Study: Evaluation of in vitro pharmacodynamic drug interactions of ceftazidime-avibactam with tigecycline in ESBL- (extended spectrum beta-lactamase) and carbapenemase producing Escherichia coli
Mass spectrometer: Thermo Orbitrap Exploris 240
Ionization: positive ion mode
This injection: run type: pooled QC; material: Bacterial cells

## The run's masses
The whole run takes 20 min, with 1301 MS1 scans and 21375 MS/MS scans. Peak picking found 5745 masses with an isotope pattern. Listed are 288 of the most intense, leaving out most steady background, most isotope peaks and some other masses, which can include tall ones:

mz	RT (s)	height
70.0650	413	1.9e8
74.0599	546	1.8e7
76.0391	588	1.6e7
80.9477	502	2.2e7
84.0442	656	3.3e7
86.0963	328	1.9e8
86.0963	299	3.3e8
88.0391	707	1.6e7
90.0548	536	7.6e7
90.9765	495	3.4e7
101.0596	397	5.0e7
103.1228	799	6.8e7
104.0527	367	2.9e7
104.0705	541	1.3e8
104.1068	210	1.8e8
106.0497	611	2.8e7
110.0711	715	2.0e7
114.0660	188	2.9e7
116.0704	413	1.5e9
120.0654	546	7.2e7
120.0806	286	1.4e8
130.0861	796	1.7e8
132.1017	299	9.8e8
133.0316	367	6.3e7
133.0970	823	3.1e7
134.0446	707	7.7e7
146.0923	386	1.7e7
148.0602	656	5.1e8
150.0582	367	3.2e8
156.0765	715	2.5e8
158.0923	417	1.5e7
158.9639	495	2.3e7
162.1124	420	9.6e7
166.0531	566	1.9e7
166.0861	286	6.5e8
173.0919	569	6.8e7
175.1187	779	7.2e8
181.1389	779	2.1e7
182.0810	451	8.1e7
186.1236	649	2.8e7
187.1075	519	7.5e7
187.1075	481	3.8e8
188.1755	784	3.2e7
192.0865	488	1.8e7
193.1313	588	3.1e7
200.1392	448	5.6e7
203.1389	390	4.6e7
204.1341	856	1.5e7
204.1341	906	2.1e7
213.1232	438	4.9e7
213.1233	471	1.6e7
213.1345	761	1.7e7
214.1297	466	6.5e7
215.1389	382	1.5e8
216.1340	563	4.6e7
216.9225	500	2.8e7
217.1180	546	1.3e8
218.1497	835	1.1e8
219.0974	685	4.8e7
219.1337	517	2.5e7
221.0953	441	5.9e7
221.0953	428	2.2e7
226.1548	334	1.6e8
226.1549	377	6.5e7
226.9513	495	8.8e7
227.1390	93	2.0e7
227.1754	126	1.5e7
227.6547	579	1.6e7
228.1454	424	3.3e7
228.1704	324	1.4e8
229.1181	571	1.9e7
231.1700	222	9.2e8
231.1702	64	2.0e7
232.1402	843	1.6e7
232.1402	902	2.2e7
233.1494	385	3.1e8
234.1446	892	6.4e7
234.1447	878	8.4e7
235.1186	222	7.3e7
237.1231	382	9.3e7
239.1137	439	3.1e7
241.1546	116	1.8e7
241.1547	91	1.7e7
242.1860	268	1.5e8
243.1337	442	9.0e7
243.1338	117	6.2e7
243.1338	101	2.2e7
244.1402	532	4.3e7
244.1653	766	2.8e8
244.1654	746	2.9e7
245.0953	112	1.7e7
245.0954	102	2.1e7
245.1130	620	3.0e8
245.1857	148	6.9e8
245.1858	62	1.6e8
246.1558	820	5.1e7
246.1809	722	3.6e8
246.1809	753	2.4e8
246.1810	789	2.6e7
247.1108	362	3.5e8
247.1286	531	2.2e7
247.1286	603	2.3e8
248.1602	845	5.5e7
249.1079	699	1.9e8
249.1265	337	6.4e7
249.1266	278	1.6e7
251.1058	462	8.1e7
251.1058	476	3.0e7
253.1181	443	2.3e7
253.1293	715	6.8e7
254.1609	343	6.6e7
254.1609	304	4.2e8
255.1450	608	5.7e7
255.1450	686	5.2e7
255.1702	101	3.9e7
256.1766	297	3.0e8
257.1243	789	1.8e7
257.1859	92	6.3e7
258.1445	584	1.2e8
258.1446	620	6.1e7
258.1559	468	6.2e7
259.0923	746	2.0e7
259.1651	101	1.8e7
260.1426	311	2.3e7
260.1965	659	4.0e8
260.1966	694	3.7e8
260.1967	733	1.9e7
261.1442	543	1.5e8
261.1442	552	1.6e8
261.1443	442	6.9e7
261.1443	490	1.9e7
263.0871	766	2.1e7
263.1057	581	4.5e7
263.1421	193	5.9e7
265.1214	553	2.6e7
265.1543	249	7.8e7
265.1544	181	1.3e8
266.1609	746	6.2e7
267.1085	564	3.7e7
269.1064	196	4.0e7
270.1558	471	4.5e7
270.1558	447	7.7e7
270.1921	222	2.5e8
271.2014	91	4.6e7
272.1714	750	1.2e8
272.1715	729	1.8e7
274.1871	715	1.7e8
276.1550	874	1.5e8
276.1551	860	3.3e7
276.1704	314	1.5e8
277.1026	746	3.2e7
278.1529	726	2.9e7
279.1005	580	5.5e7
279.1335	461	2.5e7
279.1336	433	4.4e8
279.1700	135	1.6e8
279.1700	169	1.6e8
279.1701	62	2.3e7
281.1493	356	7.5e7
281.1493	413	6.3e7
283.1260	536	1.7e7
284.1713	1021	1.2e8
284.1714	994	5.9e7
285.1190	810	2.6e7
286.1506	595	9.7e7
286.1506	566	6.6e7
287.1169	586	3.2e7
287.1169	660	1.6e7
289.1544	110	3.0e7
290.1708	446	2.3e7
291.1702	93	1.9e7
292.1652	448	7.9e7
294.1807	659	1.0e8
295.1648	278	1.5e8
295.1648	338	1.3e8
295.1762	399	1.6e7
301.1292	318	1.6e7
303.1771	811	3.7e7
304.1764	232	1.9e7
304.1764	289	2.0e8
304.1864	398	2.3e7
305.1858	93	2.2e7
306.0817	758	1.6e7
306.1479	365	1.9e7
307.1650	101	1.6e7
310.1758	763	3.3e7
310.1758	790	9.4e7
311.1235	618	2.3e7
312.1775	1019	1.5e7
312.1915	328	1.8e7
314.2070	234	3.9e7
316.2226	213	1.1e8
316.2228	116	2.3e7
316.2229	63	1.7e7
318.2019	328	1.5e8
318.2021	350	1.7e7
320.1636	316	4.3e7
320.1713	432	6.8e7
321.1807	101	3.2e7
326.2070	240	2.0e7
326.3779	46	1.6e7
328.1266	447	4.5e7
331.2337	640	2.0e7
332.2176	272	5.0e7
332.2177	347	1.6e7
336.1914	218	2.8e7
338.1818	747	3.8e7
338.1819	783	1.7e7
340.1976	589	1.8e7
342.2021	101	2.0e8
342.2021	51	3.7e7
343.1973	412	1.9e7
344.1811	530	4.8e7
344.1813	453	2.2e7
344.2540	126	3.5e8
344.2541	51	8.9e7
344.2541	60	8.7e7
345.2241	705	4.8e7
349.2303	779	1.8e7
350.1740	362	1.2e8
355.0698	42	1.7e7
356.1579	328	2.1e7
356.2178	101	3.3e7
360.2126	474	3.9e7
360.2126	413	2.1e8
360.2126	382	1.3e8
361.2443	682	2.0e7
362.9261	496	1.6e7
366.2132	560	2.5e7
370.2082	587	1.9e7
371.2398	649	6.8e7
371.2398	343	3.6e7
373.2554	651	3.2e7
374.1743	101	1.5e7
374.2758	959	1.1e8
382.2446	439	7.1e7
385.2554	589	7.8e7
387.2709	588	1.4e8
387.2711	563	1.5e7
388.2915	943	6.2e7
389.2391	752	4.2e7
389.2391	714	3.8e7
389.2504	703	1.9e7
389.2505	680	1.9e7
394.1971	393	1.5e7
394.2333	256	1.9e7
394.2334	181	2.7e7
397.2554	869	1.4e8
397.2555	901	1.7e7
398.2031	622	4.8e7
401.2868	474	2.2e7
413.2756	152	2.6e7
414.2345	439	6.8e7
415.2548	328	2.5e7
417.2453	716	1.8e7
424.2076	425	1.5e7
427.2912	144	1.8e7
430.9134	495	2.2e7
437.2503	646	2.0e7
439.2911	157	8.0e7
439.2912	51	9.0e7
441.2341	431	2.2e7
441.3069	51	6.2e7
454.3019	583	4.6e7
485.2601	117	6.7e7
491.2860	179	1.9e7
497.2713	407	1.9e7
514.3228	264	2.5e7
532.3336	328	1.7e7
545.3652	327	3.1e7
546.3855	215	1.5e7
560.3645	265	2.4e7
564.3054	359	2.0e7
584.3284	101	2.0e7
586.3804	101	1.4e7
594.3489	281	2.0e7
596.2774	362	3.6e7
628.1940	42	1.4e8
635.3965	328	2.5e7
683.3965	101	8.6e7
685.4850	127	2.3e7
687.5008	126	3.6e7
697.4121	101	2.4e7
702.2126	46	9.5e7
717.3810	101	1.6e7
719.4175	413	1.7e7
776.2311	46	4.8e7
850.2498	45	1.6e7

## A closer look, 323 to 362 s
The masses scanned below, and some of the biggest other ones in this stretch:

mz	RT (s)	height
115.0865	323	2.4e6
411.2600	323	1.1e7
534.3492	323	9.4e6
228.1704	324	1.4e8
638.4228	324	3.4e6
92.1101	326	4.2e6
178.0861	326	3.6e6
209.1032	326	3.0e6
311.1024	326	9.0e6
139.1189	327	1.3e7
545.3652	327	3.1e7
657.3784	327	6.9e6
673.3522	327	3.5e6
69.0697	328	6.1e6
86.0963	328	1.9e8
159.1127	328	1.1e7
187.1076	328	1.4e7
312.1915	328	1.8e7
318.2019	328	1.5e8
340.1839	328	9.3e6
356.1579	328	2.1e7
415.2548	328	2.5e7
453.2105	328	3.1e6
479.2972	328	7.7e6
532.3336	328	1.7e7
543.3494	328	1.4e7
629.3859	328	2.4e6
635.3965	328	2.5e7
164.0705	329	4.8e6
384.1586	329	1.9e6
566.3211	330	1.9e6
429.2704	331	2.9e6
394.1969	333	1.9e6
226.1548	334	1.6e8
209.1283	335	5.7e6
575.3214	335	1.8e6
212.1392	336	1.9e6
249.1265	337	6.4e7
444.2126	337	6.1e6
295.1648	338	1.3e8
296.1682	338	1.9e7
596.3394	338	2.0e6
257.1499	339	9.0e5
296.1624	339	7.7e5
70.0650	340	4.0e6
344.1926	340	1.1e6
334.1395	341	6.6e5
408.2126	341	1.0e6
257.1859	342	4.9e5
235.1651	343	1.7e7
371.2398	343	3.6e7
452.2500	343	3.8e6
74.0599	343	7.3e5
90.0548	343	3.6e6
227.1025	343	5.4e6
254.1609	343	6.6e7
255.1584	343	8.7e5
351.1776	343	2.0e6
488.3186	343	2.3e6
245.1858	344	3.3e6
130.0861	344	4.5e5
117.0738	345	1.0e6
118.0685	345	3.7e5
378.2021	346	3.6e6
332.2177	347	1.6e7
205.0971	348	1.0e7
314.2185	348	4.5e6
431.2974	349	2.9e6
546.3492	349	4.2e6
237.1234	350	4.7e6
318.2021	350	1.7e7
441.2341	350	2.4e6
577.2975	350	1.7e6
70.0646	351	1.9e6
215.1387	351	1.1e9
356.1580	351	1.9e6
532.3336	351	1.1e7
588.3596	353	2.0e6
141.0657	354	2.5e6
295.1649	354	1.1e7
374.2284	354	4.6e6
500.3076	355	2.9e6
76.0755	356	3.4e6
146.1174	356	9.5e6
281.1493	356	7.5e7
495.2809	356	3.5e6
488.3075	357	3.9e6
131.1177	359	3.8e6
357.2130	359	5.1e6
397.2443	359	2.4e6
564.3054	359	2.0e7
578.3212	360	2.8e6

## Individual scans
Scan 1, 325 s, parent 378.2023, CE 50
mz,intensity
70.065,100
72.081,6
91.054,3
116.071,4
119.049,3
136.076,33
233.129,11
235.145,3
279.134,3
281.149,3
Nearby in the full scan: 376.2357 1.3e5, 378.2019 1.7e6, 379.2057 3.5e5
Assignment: Peaks explained: 233.129 C13H17N2O2+, 136.076 C8H10NO+, 72.081 C4H10N+, 70.065 C4H8N+. Tentatively Pro-Tyr-Val, CC(C)C(NC(=O)C(Cc1ccc(O)cc1)NC(=O)C1CCCN1)C(=O)O or a related isomer (C19H27N3O5, [M+H]+).
Candidates for C19H27N3O5 [M+H]+, with the chance of each:
  Pro-Tyr-Val, CC(C)C(NC(=O)C(Cc1ccc(O)cc1)NC(=O)C1CCCN1)C(=O)O 20%
  Val-Tyr-Pro, CC(C)C(N)C(=O)NC(Cc1ccc(O)cc1)C(=O)N1CCCC1C(=O)O 7%
  Tyr-Val-Pro, CC(C)C(NC(=O)C(N)Cc1ccc(O)cc1)C(=O)N1CCCC1C(=O)O 6%
  none of these 67%

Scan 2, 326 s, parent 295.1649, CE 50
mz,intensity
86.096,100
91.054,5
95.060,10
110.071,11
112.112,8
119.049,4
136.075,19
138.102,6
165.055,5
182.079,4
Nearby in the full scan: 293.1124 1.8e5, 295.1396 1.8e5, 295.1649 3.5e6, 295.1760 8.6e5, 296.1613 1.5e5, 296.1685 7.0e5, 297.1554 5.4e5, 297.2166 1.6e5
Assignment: Likely H-Leu-Tyr-OH, CC(C)CC(N)C(=O)NC(Cc1ccc(O)cc1)C(=O)O or a close isomer (C15H22N2O4, [M+H]+). Class: Carboxylic acids and derivatives. A better scan would help confirm this.
Candidates for C15H22N2O4 [M+H]+, with the chance of each:
  H-Leu-Tyr-OH, CC(C)CC(N)C(=O)NC(Cc1ccc(O)cc1)C(=O)O 27%
  Ile-Tyr, CCC(C)C(N)C(=O)NC(Cc1ccc(O)cc1)C(=O)O 13%
  none of these 60%

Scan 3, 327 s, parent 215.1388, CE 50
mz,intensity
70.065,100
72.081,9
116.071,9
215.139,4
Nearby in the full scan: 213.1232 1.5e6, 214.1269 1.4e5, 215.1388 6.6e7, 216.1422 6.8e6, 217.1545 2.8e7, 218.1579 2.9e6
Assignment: Fragments: 116.071 C5H10NO2+, 72.081 C4H10N+, 70.065 C4H8N+. Likely H-Pro-Val-OH, CC(C)C(NC(=O)C1CCCN1)C(=O)O or a close isomer (C10H18N2O3, [M+H]+). Class: Carboxylic acids and derivatives.

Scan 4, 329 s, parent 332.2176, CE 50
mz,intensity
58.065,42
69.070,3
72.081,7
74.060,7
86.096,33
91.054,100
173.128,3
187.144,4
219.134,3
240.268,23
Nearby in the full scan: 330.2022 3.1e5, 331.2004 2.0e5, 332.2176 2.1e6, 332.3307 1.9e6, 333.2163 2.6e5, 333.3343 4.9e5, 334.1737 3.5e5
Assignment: C15H30N3O5+; most likely C15H29N3O5 as [M+H]+. No structure assigned. A better scan would help confirm this.
Candidates for C15H29N3O5 [M+H]+, with the chance of each:
  Ile-Thr-Val, CCC(C)C(N)C(=O)NC(C(=O)NC(C(=O)O)C(C)C)C(C)O 45%
  Leu-Thr-Val, CC(C)CC(N)C(=O)NC(C(=O)NC(C(=O)O)C(C)C)C(C)O 7%
  none of these 48%

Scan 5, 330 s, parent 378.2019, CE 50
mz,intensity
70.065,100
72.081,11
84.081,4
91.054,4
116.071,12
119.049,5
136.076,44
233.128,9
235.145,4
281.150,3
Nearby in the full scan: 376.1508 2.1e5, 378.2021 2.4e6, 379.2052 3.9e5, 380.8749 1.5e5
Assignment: Fragments: 136.076 C8H10NO+, 70.065 C4H8N+. C19H28N3O5+; most likely C19H27N3O5 as [M+H]+. No structure assigned. Class: Carboxylic acids and derivatives.
Candidates for C19H27N3O5 [M+H]+, with the chance of each:
  Val-Tyr-Pro, CC(C)C(N)C(=O)NC(Cc1ccc(O)cc1)C(=O)N1CCCC1C(=O)O 51%
  Tyr-Val-Pro, CC(C)C(NC(=O)C(N)Cc1ccc(O)cc1)C(=O)N1CCCC1C(=O)O 5%
  none of these 44%

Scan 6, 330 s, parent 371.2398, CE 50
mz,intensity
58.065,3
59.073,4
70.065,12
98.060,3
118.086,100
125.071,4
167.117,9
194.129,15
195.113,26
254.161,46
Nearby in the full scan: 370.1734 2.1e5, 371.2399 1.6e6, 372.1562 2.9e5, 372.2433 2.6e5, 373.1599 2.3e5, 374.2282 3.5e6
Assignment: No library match. Formula candidates: C16H31N6O4+ 0.55. The first would be C16H30N6O4 as [M+H]+. By mass alone: 167.117 C9H15N2O+, 118.086 C5H12NO2+, 70.065 C4H8N+.

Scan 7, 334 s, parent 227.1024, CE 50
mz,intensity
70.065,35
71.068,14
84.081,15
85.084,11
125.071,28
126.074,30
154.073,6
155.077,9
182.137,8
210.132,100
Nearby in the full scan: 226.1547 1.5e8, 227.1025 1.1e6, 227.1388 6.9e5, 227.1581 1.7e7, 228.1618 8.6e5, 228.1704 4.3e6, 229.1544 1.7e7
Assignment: Ion formula C10H15N2O4+; adduct and structure open. A better scan would help confirm this. Much of the strong signal is not assigned to this ion. The spectrum may be mixed.

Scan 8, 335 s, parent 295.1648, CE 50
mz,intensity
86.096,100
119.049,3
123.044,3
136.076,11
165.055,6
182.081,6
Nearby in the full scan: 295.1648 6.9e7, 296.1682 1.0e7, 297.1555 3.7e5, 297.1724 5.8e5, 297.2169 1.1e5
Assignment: Fragments: 182.081 C9H12NO3+, 165.055 C9H9O3+, 136.076 C8H10NO+, 86.096 C5H12N+. Tentatively H-Leu-Tyr-OH, CC(C)CC(N)C(=O)NC(Cc1ccc(O)cc1)C(=O)O or a related isomer (C15H22N2O4, [M+H]+). Class: Carboxylic acids and derivatives.

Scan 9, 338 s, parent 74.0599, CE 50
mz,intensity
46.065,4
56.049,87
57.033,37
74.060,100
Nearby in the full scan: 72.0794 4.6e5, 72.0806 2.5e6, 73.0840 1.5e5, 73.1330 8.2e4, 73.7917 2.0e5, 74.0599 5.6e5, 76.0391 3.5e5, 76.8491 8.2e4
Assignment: Peaks explained: 57.033 C3H5O+, 56.049 C3H6N+, 46.065 C2H8N+. Ion formula C3H8NO+; adduct and structure open. Possibly formed in the source.

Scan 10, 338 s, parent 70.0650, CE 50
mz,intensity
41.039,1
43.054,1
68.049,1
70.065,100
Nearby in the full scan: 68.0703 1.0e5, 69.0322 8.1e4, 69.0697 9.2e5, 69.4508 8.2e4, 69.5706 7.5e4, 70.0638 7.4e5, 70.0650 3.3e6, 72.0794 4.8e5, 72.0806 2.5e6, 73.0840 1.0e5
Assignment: Fragments: 43.054 C3H7+, 41.039 C3H5+. Ion formula C4H8N+; adduct and structure open. Possibly formed in the source.

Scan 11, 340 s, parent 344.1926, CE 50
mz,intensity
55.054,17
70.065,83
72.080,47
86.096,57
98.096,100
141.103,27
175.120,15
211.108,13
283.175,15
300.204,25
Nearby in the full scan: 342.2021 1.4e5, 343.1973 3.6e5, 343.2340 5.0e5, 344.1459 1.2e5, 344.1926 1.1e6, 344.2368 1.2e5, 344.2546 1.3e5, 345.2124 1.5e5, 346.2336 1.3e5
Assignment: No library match. Formula: undetermined. Neutral losses: CO2 to 300.204. By mass alone: 98.096 C6H12N+, 86.096 C5H12N+, 72.080 C4H10N+, 70.065 C4H8N+, 55.054 C4H7+. Possible markers: 86.096 (leucine or isoleucine immonium), 70.065 (proline immonium).

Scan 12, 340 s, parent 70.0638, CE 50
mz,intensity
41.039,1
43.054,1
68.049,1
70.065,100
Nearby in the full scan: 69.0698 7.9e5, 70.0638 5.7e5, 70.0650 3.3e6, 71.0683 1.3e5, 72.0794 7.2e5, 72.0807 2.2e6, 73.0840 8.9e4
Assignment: Assigned product ions: 43.054 C3H7+, 41.039 C3H5+. Best ion formula, uncertain: C4H8N+.

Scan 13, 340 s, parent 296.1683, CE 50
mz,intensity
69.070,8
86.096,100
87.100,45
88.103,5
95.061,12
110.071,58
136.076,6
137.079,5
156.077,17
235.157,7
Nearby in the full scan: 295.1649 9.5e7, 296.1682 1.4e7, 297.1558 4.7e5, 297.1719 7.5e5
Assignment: Best ion formula, uncertain: C15H23N2O4+. The selected precursor is its M+1 isotope peak.

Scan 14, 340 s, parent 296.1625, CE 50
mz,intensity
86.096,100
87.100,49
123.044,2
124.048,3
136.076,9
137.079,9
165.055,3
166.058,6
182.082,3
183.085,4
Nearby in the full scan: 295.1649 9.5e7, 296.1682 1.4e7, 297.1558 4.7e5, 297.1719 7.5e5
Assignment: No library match. Formula: undetermined. By mass alone: 136.076 C8H10NO+, 86.096 C5H12N+. Possible markers: 86.096 (leucine or isoleucine immonium). The spectrum may be mixed.

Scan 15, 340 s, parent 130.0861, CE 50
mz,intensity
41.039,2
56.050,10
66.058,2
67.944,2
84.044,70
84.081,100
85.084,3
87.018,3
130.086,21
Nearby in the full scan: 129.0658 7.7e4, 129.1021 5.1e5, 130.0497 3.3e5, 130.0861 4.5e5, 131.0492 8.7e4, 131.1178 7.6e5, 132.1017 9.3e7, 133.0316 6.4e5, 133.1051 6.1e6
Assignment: Fragments: 84.081 C5H10N+, 84.044 C4H6NO+, 56.050 C3H6N+. [M+H]+ of C6H11NO2; best candidate, uncertain: Pipecolic acid, O=C(O)C1CCCCN1. Class: Carboxylic acids and derivatives.
Candidates for C6H11NO2 [M+H]+, with the chance of each:
  Pipecolic acid, O=C(O)C1CCCCN1 70%
  none of these 30%

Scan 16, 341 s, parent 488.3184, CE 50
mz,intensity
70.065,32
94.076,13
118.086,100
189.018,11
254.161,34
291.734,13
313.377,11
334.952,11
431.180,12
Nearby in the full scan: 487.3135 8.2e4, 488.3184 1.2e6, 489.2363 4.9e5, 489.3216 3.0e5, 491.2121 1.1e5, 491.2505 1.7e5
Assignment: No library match. Formula: undetermined. By mass alone: 118.086 C5H12NO2+, 70.065 C4H8N+. Possible markers: 70.065 (proline immonium).

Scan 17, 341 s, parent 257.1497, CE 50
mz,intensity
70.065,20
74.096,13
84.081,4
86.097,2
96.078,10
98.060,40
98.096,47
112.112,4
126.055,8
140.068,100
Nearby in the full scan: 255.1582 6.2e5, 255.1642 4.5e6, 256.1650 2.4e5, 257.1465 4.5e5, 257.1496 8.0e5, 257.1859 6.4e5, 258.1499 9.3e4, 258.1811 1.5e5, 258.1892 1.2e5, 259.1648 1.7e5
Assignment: Ion formula C12H21N2O4+; adduct and structure open. Class: Carboxylic acids and derivatives. A better scan would help confirm this. The spectrum may be mixed.

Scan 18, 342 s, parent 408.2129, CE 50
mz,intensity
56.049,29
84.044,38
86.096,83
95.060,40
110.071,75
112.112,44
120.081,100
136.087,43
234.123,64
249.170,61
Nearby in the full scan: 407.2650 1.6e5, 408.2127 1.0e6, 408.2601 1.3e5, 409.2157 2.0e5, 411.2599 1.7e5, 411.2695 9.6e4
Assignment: Fragments: 120.081 C8H10N+, 110.071 C5H8N3+, 86.096 C5H12N+. C20H30N3O6+; most likely C20H29N3O6 as [M+H]+. No structure assigned. Class: Polypeptides.
Candidates for C20H29N3O6 [M+H]+, with the chance of each:
  Glu-Leu-Phe, CC(C)CC(NC(=O)C(N)CCC(=O)O)C(=O)NC(Cc1ccccc1)C(=O)O 16%
  Glu-Ile-Phe, CCC(C)C(NC(=O)C(N)CCC(=O)O)C(=O)NC(Cc1ccccc1)C(=O)O 11%
  none of these 73%

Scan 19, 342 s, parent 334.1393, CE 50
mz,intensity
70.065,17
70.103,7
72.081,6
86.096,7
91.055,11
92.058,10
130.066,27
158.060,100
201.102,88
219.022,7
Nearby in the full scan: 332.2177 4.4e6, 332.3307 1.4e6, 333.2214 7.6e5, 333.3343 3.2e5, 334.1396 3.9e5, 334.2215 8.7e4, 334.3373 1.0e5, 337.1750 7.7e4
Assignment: C16H20N3O5+; most likely C16H19N3O5 as [M+H]+. No structure assigned.

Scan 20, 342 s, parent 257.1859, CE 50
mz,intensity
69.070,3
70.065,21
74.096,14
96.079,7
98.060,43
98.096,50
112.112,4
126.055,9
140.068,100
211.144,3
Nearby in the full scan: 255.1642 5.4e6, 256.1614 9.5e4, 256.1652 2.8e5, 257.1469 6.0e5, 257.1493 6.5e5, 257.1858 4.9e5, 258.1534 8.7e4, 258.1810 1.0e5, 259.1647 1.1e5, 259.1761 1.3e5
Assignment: Best ion formula, uncertain: C13H25N2O3+. A better scan would help confirm this. The spectrum may be mixed.

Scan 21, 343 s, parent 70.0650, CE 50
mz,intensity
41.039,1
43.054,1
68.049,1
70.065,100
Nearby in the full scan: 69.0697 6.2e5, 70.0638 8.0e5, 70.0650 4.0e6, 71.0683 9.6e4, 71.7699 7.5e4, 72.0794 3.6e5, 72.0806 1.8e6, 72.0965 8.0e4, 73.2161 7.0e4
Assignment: Ion formula C4H8N+; adduct and structure open. Possibly formed in the source.

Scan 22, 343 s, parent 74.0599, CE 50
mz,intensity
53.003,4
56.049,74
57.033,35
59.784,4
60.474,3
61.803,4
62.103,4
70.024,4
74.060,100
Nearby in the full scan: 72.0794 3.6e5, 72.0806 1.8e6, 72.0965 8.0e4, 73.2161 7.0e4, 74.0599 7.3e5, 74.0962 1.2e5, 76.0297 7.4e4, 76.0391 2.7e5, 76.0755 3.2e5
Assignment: Assigned product ions: 57.033 C3H5O+, 56.049 C3H6N+. Ion formula C3H8NO+; adduct and structure open. Possibly formed in the source.

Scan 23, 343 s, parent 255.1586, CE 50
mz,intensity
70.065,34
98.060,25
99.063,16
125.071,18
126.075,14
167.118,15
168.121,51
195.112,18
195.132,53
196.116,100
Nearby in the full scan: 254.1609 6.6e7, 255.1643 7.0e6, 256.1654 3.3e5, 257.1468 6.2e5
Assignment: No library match. Formula: undetermined. By mass alone: 70.065 C4H8N+. Possible markers: 70.065 (proline immonium). The spectrum may be mixed.

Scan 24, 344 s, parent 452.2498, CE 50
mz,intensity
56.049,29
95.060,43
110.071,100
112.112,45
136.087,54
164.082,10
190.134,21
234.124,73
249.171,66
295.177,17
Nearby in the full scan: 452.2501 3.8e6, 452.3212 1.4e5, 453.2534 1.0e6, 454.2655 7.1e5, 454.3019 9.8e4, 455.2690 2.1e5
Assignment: Best ion formula, uncertain: C21H34N5O6+. A better scan would help confirm this.

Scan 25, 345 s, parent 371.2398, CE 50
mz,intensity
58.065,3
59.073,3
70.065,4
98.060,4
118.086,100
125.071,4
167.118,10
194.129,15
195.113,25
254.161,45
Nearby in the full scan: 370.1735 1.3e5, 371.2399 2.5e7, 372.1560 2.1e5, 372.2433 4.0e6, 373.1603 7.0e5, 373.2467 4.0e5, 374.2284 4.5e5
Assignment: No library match. Formula candidates: C16H31N6O4+ 0.56. The first would be C16H30N6O4 as [M+H]+. Under C16H31N6O4+: assigned ions: 254.161 C11H20N5O2+, 195.113 C10H15N2O2+, 194.129 C10H16N3O+, 167.118 C9H15N2O+, 125.071 C6H9N2O+, 118.086 C5H12NO2+.

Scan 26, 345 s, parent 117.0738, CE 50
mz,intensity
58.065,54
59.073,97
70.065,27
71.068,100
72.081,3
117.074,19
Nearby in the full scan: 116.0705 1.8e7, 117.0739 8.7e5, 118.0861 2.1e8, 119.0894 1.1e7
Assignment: Ion formula C5H10NO2+; adduct and structure open. Class: Carboxylic acids and derivatives. The selected precursor is its M+1 isotope peak.

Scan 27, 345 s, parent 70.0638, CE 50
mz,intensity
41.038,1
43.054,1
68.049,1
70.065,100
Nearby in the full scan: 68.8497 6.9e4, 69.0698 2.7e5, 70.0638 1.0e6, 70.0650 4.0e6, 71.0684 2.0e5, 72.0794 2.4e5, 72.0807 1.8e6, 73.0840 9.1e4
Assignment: Fragments: 43.054 C3H7+, 41.038 C3H5+. Best ion formula, uncertain: C4H8N+.

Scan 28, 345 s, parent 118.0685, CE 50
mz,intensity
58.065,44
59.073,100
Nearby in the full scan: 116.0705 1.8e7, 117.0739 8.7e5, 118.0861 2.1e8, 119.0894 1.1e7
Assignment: Best ion formula, uncertain: C5H12NS+. The spectrum may be mixed.

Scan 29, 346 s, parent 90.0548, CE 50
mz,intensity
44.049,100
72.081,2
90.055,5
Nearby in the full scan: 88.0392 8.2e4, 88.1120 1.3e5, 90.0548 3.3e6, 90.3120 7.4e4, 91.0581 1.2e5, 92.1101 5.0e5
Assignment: Ion formula C3H8NO2+; adduct and structure open. Class: Carboxylic acids and derivatives. Possibly formed in the source.

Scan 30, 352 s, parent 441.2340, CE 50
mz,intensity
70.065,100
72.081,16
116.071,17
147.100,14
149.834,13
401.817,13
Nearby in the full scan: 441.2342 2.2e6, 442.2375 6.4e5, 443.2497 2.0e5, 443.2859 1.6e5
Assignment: C20H33N4O7+; most likely C20H32N4O7 as [M+H]+. No structure assigned. A better scan would help confirm this.

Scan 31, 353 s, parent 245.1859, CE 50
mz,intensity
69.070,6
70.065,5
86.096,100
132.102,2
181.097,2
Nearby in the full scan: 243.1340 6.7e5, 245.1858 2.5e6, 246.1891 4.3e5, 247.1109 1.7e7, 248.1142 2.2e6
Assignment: Assigned ions: 86.096 C5H12N+, 70.065 C4H8N+, 69.070 C5H9+. Tentatively H-Leu-Ile-OH, CCC(C)C(NC(=O)C(N)CC(C)C)C(=O)O or a related isomer (C12H24N2O3, [M+H]+). Class: Carboxylic acids and derivatives.

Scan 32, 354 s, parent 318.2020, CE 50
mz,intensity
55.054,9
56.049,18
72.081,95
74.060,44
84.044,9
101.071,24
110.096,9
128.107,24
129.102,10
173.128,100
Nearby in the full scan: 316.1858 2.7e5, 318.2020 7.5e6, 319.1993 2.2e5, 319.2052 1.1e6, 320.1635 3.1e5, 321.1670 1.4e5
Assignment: Fragment formulas: 173.128 C8H17N2O2+, 101.071 C4H9N2O+, 74.060 C3H8NO+, 72.081 C4H10N+. Tentatively Thr-Val-Val, CC(C)C(NC(=O)C(NC(=O)C(N)C(C)O)C(C)C)C(=O)O or a related isomer (C14H27N3O5, [M+H]+). Class: Polypeptides.

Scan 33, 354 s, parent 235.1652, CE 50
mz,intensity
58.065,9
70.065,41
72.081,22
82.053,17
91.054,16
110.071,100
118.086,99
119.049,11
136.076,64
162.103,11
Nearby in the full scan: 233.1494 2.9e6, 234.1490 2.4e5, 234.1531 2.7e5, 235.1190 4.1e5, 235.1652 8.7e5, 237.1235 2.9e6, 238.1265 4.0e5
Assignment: Assigned product ions: 136.076 C8H10NO+, 118.086 C5H12NO2+. Best ion formula, uncertain: C10H23N2O4+. Class: Carboxylic acids and derivatives.

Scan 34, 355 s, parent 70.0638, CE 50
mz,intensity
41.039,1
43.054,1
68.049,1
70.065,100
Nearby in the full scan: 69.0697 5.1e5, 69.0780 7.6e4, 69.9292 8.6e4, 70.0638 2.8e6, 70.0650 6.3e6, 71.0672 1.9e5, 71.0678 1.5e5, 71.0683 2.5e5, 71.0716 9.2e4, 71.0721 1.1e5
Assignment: Assigned ions: 43.054 C3H7+, 41.039 C3H5+. Best ion formula, uncertain: C4H8N+.

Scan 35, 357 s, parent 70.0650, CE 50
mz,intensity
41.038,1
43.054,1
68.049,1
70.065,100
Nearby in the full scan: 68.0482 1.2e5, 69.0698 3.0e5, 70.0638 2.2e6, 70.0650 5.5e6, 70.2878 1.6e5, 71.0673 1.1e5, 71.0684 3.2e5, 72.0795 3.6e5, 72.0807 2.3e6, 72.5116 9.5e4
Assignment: Assigned ions: 43.054 C3H7+, 41.038 C3H5+. Ion formula C4H8N+; adduct and structure open. Possibly formed in the source.

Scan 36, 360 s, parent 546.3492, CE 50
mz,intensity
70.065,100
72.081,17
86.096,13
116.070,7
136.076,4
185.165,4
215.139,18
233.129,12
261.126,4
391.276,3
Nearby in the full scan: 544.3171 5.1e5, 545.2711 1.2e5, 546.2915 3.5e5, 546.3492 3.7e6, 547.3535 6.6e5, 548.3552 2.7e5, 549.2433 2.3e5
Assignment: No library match. Formula: undetermined. By mass alone: 116.070 C5H10NO2+, 86.096 C5H12N+, 72.081 C4H10N+, 70.065 C4H8N+. Possible markers: 70.065 (proline immonium).

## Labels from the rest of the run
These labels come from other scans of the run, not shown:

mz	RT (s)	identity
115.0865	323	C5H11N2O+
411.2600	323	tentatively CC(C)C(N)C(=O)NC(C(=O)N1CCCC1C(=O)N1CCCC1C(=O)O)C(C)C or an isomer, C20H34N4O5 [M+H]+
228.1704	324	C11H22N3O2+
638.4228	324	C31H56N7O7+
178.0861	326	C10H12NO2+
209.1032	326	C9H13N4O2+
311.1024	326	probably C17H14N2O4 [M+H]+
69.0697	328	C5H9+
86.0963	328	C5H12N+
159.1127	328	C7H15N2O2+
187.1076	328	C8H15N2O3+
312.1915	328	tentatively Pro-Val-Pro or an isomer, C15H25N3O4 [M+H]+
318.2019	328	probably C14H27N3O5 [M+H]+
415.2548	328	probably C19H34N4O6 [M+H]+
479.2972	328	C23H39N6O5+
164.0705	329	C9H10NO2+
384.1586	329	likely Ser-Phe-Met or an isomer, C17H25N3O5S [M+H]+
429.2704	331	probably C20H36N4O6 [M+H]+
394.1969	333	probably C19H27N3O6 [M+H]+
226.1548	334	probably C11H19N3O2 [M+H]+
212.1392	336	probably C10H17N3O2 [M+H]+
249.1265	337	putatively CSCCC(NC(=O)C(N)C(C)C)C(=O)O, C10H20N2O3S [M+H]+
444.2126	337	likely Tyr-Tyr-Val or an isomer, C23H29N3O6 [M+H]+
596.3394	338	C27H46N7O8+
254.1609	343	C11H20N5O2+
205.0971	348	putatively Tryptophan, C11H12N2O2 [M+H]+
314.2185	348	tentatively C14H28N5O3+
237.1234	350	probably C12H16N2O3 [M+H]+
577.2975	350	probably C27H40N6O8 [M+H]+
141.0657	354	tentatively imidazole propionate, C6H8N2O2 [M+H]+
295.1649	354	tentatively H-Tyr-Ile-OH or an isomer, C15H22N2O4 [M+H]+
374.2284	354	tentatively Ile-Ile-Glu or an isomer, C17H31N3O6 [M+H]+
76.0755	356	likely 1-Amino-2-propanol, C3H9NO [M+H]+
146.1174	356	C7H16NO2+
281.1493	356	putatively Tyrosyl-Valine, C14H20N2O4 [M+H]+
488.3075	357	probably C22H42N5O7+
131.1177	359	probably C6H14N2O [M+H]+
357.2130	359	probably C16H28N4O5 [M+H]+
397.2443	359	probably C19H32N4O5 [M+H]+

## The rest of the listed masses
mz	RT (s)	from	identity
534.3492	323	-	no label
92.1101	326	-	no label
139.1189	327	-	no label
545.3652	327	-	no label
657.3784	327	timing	probably [2M+Na]+ of the molecule that gives 318.2019 (C14H27N3O5)
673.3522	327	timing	probably [2M+K]+ of the molecule that gives 318.2019 (C14H27N3O5)
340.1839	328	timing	probably [M+Na]+ of the molecule that gives 318.2019 (C14H27N3O5)
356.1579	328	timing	probably [M+K]+ of the molecule that gives 318.2019 (C14H27N3O5)
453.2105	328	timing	probably [M+K]+ of the molecule that gives 415.2548 (C19H34N4O6)
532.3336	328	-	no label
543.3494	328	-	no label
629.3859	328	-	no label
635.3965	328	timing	probably [2M+H]+ of the molecule that gives 318.2019 (C14H27N3O5)
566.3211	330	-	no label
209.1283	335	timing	probably [M+H-NH3]+ of the molecule that gives 226.1548 (C11H19N3O2)
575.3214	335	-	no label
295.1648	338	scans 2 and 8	likely H-Leu-Tyr-OH or an isomer, C15H22N2O4 [M+H]+
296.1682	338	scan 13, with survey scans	probably an isotope peak of 295.1648
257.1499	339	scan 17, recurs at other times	probably C12H21N2O4+ (the spectrum may be mixed) (perhaps background, or a peak's tail)
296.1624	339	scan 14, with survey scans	probably an isotope peak of 295.1648
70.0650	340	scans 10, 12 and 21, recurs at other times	C4H8N+ (perhaps background, or a peak's tail)
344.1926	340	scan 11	no label
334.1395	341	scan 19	probably C16H19N3O5 [M+H]+
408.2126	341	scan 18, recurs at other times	probably C20H29N3O6 [M+H]+ (perhaps background, or a peak's tail)
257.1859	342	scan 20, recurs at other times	tentatively C13H25N2O3+ (the spectrum may be mixed) (perhaps background, or a peak's tail)
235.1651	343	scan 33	tentatively C10H23N2O4+
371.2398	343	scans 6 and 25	no label
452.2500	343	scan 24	tentatively C21H34N5O6+
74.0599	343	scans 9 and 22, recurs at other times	C3H8NO+ (perhaps background, or a peak's tail)
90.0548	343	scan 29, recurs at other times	C3H8NO2+ (perhaps background, or a peak's tail)
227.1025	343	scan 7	probably C10H15N2O4+ (the spectrum may be mixed)
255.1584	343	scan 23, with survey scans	probably an isotope peak of 254.1609
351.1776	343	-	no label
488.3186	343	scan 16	no label
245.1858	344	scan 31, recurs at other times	tentatively H-Leu-Ile-OH or an isomer, C12H24N2O3 [M+H]+ (perhaps background, or a peak's tail)
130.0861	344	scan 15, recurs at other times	tentatively Pipecolic acid, C6H11NO2 [M+H]+ (perhaps background, or a peak's tail)
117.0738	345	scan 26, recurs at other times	perhaps an isotope peak of C5H10NO2+ (perhaps background, or a peak's tail)
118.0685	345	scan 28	tentatively C5H12NS+ (the spectrum may be mixed)
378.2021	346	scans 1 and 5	tentatively Pro-Tyr-Val or an isomer, C19H27N3O5 [M+H]+
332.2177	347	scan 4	probably C15H29N3O5 [M+H]+
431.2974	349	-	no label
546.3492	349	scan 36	no label
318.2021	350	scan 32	tentatively Thr-Val-Val or an isomer, C14H27N3O5 [M+H]+
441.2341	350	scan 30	probably C20H32N4O7 [M+H]+
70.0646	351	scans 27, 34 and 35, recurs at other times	tentatively C4H8N+ (perhaps background, or a peak's tail)
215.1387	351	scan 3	likely H-Pro-Val-OH or an isomer, C10H18N2O3 [M+H]+
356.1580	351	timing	probably [M+K]+ of the molecule that gives 318.2021 (tentatively Thr-Val-Val or an isomer)
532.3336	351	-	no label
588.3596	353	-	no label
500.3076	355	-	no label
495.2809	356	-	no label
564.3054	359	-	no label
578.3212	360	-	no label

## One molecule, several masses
- At 328 s, 6 masses probably come from one molecule, C14H27N3O5: 318.2019 [M+H]+, 340.1839 [M+Na]+, 356.1579 [M+K]+, 635.3965 [2M+H]+, 657.3784 [2M+Na]+ and 673.3522 [2M+K]+.
- At 328 s, 2 masses probably come from one molecule, C19H34N4O6: 415.2548 [M+H]+ and 453.2105 [M+K]+.
- At 334 s, 2 masses probably come from one molecule, C11H19N3O2: 226.1548 [M+H]+ and 209.1283 [M+H-NH3]+.
- At 350 s, 2 masses probably come from one molecule, tentatively Thr-Val-Val or an isomer (C14H27N3O5): 318.2021 [M+H]+ and 356.1580 [M+K]+.